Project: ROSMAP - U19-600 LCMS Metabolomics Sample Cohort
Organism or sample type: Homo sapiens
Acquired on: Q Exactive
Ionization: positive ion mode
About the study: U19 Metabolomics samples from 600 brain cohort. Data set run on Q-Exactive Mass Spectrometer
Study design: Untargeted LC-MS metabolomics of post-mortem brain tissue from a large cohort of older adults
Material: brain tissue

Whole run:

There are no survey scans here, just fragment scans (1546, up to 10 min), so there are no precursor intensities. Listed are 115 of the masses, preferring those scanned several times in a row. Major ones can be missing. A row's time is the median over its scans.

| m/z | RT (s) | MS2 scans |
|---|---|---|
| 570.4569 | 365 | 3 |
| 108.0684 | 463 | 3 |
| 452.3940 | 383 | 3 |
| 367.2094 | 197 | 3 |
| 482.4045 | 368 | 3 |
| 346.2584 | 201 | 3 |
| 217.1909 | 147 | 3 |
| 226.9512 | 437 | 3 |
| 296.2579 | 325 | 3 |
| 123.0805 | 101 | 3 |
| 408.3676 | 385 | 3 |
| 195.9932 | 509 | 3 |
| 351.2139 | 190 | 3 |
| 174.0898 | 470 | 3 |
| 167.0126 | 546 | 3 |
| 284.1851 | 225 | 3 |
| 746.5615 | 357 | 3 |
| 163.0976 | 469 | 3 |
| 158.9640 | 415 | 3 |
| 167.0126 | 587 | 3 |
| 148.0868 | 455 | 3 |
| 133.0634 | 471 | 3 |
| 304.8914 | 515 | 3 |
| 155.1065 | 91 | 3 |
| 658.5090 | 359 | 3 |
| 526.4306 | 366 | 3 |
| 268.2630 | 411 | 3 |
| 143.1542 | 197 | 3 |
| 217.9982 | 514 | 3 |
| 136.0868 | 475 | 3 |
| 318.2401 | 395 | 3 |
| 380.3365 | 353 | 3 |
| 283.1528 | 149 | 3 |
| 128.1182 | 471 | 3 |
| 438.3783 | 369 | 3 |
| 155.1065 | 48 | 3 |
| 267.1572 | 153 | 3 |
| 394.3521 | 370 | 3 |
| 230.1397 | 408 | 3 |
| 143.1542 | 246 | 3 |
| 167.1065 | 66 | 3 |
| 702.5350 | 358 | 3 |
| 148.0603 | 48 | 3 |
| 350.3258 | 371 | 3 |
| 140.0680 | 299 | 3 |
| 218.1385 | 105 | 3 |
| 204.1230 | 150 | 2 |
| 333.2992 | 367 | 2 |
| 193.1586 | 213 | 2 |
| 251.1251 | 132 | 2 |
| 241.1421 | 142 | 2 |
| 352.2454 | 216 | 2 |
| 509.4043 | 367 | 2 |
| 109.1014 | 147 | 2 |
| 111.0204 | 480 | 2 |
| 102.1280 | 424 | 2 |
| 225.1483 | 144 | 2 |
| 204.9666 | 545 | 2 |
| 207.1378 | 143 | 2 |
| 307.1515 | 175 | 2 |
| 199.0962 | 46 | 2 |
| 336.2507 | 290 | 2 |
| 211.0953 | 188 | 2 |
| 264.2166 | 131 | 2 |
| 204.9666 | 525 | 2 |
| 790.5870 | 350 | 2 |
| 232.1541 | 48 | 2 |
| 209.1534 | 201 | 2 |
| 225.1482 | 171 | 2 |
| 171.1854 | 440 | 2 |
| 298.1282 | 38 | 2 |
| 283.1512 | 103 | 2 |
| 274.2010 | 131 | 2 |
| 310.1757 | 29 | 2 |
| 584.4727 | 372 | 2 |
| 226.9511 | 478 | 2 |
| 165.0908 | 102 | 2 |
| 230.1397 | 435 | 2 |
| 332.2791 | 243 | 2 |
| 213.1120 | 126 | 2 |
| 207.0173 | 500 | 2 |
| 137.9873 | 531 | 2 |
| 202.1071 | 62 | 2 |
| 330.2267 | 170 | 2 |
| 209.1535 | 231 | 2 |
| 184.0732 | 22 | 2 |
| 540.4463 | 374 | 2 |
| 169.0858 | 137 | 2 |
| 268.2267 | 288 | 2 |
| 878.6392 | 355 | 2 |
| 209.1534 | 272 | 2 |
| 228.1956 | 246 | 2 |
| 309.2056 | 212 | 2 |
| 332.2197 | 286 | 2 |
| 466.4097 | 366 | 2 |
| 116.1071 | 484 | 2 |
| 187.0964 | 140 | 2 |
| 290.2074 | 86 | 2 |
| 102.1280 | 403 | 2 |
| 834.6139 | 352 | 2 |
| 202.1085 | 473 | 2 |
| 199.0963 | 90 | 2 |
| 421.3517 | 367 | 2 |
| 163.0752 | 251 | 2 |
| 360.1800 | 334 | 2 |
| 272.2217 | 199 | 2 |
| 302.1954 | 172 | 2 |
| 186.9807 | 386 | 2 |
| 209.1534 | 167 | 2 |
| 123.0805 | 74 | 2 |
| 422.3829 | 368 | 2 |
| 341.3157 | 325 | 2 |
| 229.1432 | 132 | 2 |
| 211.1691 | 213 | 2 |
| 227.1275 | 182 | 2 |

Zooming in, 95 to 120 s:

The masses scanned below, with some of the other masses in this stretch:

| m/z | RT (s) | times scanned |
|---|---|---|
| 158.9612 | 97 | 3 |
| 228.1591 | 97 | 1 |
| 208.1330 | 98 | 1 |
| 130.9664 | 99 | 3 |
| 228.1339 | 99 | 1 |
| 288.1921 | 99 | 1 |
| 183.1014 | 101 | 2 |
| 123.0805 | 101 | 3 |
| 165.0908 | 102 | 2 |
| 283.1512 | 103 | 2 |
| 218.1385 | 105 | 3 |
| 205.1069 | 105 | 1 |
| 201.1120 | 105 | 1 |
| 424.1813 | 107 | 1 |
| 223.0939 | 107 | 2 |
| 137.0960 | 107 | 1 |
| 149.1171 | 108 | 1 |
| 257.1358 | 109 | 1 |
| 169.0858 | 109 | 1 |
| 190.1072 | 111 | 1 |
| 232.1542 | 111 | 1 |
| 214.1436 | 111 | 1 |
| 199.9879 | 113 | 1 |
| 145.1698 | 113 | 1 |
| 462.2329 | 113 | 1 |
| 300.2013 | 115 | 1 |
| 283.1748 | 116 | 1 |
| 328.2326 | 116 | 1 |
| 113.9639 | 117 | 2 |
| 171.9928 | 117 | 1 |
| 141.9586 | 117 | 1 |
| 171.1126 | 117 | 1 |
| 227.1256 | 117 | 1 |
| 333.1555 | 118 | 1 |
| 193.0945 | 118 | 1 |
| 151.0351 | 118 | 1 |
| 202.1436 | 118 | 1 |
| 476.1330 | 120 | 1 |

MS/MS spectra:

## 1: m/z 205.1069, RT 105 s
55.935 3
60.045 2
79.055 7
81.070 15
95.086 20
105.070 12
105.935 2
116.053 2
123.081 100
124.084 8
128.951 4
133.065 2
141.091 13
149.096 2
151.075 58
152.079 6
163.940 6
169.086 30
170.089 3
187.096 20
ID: C9H17O5+; most likely C9H16O5 as [M+H]+. No structure assigned.
Peak formulas, by exact mass: 79.055 C6H7+; 81.070 C6H9+ (loss of C3H8O5); 95.086 C7H11+ (loss of C2H6O5); 105.070 C8H9+; 123.081 C8H11O+; 141.091 C8H13O2+ (loss of CH2O2 + H2O); 151.075 C9H11O2+ (loss of 3 H2O); 169.086 C9H13O3+ (loss of 2 H2O); 187.096 C9H15O4+ (loss of H2O)

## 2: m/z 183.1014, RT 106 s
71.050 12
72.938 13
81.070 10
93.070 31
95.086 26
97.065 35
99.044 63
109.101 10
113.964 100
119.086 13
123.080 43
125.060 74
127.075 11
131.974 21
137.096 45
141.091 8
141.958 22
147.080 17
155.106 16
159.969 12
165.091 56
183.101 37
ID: C10H15O3+; most likely C10H14O3 as [M+H]+. No structure assigned.
Peak formulas, by exact mass: 71.050 C4H7O+ (loss of C6H8O2); 81.070 C6H9+ (loss of C4H6O3); 93.070 C7H9+ (loss of C3H6O3); 95.086 C7H11+ (loss of C3H4O3); 97.065 C6H9O+ (loss of C4H6O2); 99.044 C5H7O2+ (loss of C5H8O); 109.101 C8H13+ (loss of C2H2O3); 119.086 C9H11+ (loss of CH2O2 + H2O); 123.080 C8H11O+ (loss of C2H4O2); 125.060 C7H9O2+ (loss of C3H6O); 127.075 C7H11O2+ (loss of C3H4O); 137.096 C9H13O+ (loss of CH2O2); 141.091 C8H13O2+ (loss of C2H2O); 147.080 C10H11O+ (loss of 2 H2O); 155.106 C9H15O2+ (loss of CO); 165.091 C10H13O2+ (loss of H2O); 183.101 precursor

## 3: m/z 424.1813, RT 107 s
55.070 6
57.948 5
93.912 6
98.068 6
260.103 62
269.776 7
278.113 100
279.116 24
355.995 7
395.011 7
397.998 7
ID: Ranked ion formulas (unconfirmed): C20H31N3O3PS+, score 0.29. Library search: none.

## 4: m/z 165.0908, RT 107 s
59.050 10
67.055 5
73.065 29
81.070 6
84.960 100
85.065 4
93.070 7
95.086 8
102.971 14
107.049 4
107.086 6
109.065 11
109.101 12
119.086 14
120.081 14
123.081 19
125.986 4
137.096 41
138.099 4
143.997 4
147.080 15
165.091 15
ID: Elutes with scan 2, and together they fit one molecule, C10H14O3, as [M+H]+ there and [M+H-H2O]+ here. Without that clue: Mass differences fit H2O to 147.080, CO to 137.096, C2H2O to 123.081, CH2O2 to 119.086. Fragments with one fitting formula: 147.080 C10H11O+, 137.096 C9H13O+, 123.081 C8H11O+, 120.081 C8H10N+, 119.086 C9H11+, 109.101 C8H13+, 109.065 C7H9O+, 107.086 C8H11+, 95.086 C7H11+, 93.070 C7H9+, 81.070 C6H9+. Formula: undetermined. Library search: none.

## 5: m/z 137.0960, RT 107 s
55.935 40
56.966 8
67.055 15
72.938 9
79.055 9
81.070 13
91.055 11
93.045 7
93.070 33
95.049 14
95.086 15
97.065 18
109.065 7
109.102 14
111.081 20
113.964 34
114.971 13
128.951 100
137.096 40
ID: C9H13O+; most likely C9H12O as [M+H]+. No structure assigned.

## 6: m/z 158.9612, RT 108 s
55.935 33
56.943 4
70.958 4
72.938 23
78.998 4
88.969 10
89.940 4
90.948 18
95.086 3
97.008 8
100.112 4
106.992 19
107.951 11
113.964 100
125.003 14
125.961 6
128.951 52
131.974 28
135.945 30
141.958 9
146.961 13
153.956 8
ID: Reads as inorganic or metal-containing ion.

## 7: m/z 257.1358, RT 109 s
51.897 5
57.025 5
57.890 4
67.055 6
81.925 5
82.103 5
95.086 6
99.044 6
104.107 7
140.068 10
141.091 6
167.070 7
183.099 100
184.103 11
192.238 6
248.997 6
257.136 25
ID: C11H22NaO5+; most likely C11H22O5 as [M+Na]+. No structure assigned. A better scan would help confirm this.
Peak formulas, by exact mass: 67.055 C5H7+; 95.086 C7H11+; 99.044 C5H7O2+; 141.091 C8H13O2+; 183.099 C8H16NaO3+ (loss of C3H6O2); 257.136 precursor

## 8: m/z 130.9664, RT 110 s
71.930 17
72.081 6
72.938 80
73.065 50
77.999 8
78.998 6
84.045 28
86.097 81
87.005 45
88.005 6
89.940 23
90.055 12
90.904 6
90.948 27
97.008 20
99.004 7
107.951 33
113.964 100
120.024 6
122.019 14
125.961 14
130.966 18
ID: Likely iron adduct ion: FeC2H5NO2+.

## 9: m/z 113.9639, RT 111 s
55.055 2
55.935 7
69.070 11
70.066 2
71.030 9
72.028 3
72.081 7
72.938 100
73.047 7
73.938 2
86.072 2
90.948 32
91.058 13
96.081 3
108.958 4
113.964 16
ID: Likely iron adduct ion: FeC2H4NO+.

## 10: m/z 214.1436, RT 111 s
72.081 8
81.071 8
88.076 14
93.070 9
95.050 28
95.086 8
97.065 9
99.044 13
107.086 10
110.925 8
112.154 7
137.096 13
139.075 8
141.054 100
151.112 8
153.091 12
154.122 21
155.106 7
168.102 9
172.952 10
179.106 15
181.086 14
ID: The ion is C11H20NO3+.
Peak formulas, by exact mass: 81.071 C6H9+ (loss of C5H11NO3); 93.070 C7H9+ (loss of C4H11NO3); 95.050 C6H7O+ (loss of C5H13NO2); 95.086 C7H11+ (loss of C4H9NO3); 97.065 C6H9O+ (loss of C5H11NO2); 99.044 C5H7O2+ (loss of C6H13NO); 107.086 C8H11+ (loss of C3H9NO3); 137.096 C9H13O+ (loss of C2H7NO2); 139.075 C8H11O2+ (loss of C3H9NO); 141.054 C7H9O3+ (loss of C4H11N); 151.112 C10H15O+ (loss of CH5NO2); 153.091 C9H13O2+ (loss of C2H7NO); 154.122 C9H16NO+ (loss of C2H4O2); 155.106 C9H15O2+ (loss of C2H5NO); 168.102 C9H14NO2+ (loss of C2H6O); 179.106 C11H15O2+ (loss of H2O + NH3)

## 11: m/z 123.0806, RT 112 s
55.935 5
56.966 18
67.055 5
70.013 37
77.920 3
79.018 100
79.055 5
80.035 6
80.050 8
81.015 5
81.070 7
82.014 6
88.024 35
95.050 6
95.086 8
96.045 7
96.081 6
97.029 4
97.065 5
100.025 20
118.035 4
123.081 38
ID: C8H11O+; most likely C8H10O as [M+H]+. No structure assigned.

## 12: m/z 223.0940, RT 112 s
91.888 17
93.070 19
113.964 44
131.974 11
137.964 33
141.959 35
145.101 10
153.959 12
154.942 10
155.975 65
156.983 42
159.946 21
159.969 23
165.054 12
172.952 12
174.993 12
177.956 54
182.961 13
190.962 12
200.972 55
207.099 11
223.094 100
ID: The ion is C10H16NaO4+. This ion alone may not settle the call. Much of the strong signal is not assigned to this ion.

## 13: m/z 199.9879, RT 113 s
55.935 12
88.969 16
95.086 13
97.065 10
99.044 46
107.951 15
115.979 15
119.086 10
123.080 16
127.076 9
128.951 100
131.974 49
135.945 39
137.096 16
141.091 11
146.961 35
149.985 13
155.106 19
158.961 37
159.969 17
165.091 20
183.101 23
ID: Likely iron adduct ion: FeC5H8N2O3+.

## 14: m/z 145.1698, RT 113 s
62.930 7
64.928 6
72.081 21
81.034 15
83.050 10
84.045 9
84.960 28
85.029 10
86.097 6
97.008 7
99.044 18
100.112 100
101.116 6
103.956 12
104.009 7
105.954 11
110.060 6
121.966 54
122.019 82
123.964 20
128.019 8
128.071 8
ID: C8H21N2+; most likely C8H20N2 as [M+H]+. No structure assigned. Much of the strong signal is not assigned to this ion.

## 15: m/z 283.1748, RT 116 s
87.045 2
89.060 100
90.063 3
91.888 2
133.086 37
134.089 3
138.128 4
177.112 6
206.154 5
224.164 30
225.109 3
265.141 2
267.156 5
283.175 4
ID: [M+H]+ of C12H26O7, probably Hexaethylene glycol, OCCOCCOCCOCCOCCOCCO. A better scan would help confirm this.
Possible structures for C12H26O7 [M+H]+ (probability): 87% Hexaethylene glycol, OCCOCCOCCOCCOCCOCCO; 13% other
Peak formulas, by exact mass: 89.060 C4H9O2+ (loss of C8H18O5); 133.086 C6H13O3+ (loss of C6H14O4); 177.112 C8H17O4+ (loss of C4H10O3); 283.175 precursor

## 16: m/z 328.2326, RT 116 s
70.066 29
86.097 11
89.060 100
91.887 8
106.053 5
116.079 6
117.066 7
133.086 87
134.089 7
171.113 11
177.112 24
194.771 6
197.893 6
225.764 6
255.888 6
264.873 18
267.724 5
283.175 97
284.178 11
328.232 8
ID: Best ion formula, uncertain: C14H34NO7+. Class: Organooxygen compounds.
Peak formulas, by exact mass: 89.060 C4H9O2+; 133.086 C6H13O3+; 177.112 C8H17O4+; 283.175 C12H27O7+ (loss of C2H7N); 328.232 precursor

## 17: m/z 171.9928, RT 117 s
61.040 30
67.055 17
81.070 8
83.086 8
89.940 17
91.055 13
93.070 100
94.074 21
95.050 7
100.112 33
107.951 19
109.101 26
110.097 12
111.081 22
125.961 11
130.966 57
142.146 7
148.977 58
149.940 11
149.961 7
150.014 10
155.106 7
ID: Likely iron adduct ion: FeC4H8N2O2+.

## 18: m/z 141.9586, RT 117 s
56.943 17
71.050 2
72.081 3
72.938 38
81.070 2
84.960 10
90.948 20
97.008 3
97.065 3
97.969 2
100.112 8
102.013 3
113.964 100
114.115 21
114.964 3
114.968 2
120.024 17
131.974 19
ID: Reads as inorganic or metal-containing ion.

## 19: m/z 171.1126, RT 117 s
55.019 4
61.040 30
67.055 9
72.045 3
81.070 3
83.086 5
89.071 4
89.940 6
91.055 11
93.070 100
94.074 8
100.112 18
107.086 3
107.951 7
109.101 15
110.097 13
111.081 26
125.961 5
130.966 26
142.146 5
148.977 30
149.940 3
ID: C8H15N2O2+; most likely C8H14N2O2 as [M+H]+. No structure assigned.
Peak formulas, by exact mass: 55.019 C3H3O+ (loss of C5H12N2O); 67.055 C5H7+ (loss of C3H8N2O2); 83.086 C6H11+ (loss of C2H4N2O2); 91.055 C7H7+; 93.070 C7H9+ (loss of CH6N2O2); 100.112 C6H14N+ (loss of C2HNO2); 110.097 C7H12N+ (loss of CH3NO2); 111.081 C7H11O+ (loss of CH4N2O)

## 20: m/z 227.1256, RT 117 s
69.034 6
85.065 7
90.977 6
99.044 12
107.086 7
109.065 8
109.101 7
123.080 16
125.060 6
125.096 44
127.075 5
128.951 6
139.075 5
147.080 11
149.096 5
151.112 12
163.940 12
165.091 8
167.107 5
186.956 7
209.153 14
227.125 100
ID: Best ion formula, uncertain: C10H20NaO4+. This spectrum alone may not be enough to confirm it.
Peak formulas, by exact mass: 69.034 C4H5O+; 85.065 C5H9O+ (loss of C5H11NaO3); 99.044 C5H7O2+; 107.086 C8H11+; 109.065 C7H9O+; 109.101 C8H13+; 123.080 C8H11O+; 125.060 C7H9O2+; 125.096 C8H13O+; 127.075 C7H11O2+; 139.075 C8H11O2+; 149.096 C10H13O+; 151.112 C10H15O+; 167.107 C10H15O2+; 227.125 precursor

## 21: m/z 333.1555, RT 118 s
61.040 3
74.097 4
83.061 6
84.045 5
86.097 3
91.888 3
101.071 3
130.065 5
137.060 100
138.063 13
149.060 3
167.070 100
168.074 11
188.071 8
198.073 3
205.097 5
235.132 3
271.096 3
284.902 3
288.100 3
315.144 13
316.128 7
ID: [M+H]+ of C16H20N4O4; a weak lead is Glutaminyl-tryptophan, NC(=O)CCC(N)C(=O)NC(Cc1c[nH]c2ccccc12)C(=O)O or something close to it. A better scan would help confirm this.
Peak formulas, by exact mass: 74.097 C4H12N+; 83.061 C4H7N2+; 84.045 C4H6NO+; 130.065 C9H8N+; 137.060 C8H9O2+ (loss of C8H12N4O2); 167.070 C9H11O3+ (loss of C7H10N4O); 188.071 C11H10NO2+ (loss of C5H11N3O2); 205.097 C11H13N2O2+ (loss of C5H8N2O2)

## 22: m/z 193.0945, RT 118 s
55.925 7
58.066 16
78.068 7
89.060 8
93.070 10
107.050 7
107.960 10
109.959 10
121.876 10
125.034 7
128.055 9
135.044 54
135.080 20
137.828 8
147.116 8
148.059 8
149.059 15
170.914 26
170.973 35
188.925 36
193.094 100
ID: Comes out with scan 19, and the two masses fit one molecule, C8H14N2O2, as [M+H]+ there and [M+Na]+ here. That would make the ion C8H14N2NaO2+.

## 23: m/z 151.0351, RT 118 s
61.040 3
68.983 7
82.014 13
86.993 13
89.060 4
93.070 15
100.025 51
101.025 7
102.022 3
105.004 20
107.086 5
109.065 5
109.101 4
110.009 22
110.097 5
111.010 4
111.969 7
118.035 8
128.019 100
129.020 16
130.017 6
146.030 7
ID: Likely magnesium adduct ion: MgC5H7N2O2+.

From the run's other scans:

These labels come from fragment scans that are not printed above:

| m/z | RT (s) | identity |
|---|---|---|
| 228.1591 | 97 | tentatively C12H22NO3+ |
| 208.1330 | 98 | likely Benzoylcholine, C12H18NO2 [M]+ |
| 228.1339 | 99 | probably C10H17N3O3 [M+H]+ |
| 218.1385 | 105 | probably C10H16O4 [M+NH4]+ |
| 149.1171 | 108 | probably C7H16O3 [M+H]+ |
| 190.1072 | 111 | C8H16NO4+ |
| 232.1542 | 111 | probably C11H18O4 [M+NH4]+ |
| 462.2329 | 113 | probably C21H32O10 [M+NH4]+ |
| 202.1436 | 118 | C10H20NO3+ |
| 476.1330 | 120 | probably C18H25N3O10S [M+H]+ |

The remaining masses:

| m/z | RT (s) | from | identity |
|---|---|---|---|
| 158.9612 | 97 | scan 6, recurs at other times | probably an inorganic or metal-containing ion (perhaps background, or a peak's tail) |
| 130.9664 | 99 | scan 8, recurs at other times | probably an iron adduct ion (perhaps background, or a peak's tail) |
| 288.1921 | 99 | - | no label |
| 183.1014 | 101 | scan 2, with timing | probably [M+H-H2O]+ of the molecule that gives 218.1385 (C10H16O4) |
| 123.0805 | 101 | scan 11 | probably C8H10O [M+H]+ |
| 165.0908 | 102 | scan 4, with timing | probably [M+H-2H2O]+ of the molecule that gives 218.1385 (C10H16O4) |
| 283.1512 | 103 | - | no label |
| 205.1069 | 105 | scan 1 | probably C9H16O5 [M+H]+ |
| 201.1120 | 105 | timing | probably [M+H]+ of the molecule that gives 218.1385 (C10H16O4) |
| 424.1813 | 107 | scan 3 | no label |
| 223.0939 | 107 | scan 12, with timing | probably [M+Na]+ of the molecule that gives 218.1385 (C10H16O4) |
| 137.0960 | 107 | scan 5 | probably C9H12O [M+H]+ |
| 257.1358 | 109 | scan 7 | probably C11H22O5 [M+Na]+ |
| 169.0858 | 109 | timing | probably [M+H-2H2O]+ of the molecule that gives 205.1069 (C9H16O5) |
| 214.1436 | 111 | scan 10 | C11H20NO3+ |
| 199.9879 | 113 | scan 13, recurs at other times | probably an iron adduct ion (perhaps background, or a peak's tail) |
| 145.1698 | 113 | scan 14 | probably C8H20N2 [M+H]+ (the spectrum may be mixed) |
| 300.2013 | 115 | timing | probably [M+NH4]+ of the molecule that gives 283.1748 (likely Hexaethylene glycol), usually a lab contaminant |
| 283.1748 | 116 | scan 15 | likely Hexaethylene glycol, C12H26O7 [M+H]+, usually a lab contaminant |
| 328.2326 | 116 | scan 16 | tentatively C14H34NO7+ |
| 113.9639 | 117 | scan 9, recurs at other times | probably an iron adduct ion (perhaps background, or a peak's tail) |
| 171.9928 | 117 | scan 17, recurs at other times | probably an iron adduct ion (perhaps background, or a peak's tail) |
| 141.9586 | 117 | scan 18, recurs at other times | probably an inorganic or metal-containing ion (perhaps background, or a peak's tail) |
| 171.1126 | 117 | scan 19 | probably C8H14N2O2 [M+H]+ |
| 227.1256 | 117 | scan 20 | tentatively C10H20NaO4+ |
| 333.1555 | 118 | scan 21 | tentatively Glutaminyl-tryptophan or an isomer, C16H20N4O4 [M+H]+ |
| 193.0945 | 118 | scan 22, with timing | probably [M+Na]+ of the molecule that gives 171.1126 (C8H14N2O2) |
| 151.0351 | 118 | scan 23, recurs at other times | probably a magnesium adduct ion (perhaps background, or a peak's tail) |

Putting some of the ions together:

- At 105 s, 5 masses probably come from one molecule, C10H16O4: 218.1385 [M+NH4]+, 201.1120 [M+H]+, 223.0939 [M+Na]+, 183.1014 [M+H-H2O]+ and 165.0908 [M+H-2H2O]+.
- At 105 s, 2 masses probably come from one molecule, C9H16O5: 205.1069 [M+H]+ and 169.0858 [M+H-2H2O]+.
- At 116 s, 2 masses probably come from one molecule, likely Hexaethylene glycol (C12H26O7), usually a lab contaminant: 283.1748 [M+H]+ and 300.2013 [M+NH4]+.
- At 117 s, 2 masses probably come from one molecule, C8H14N2O2: 171.1126 [M+H]+ and 193.0945 [M+Na]+.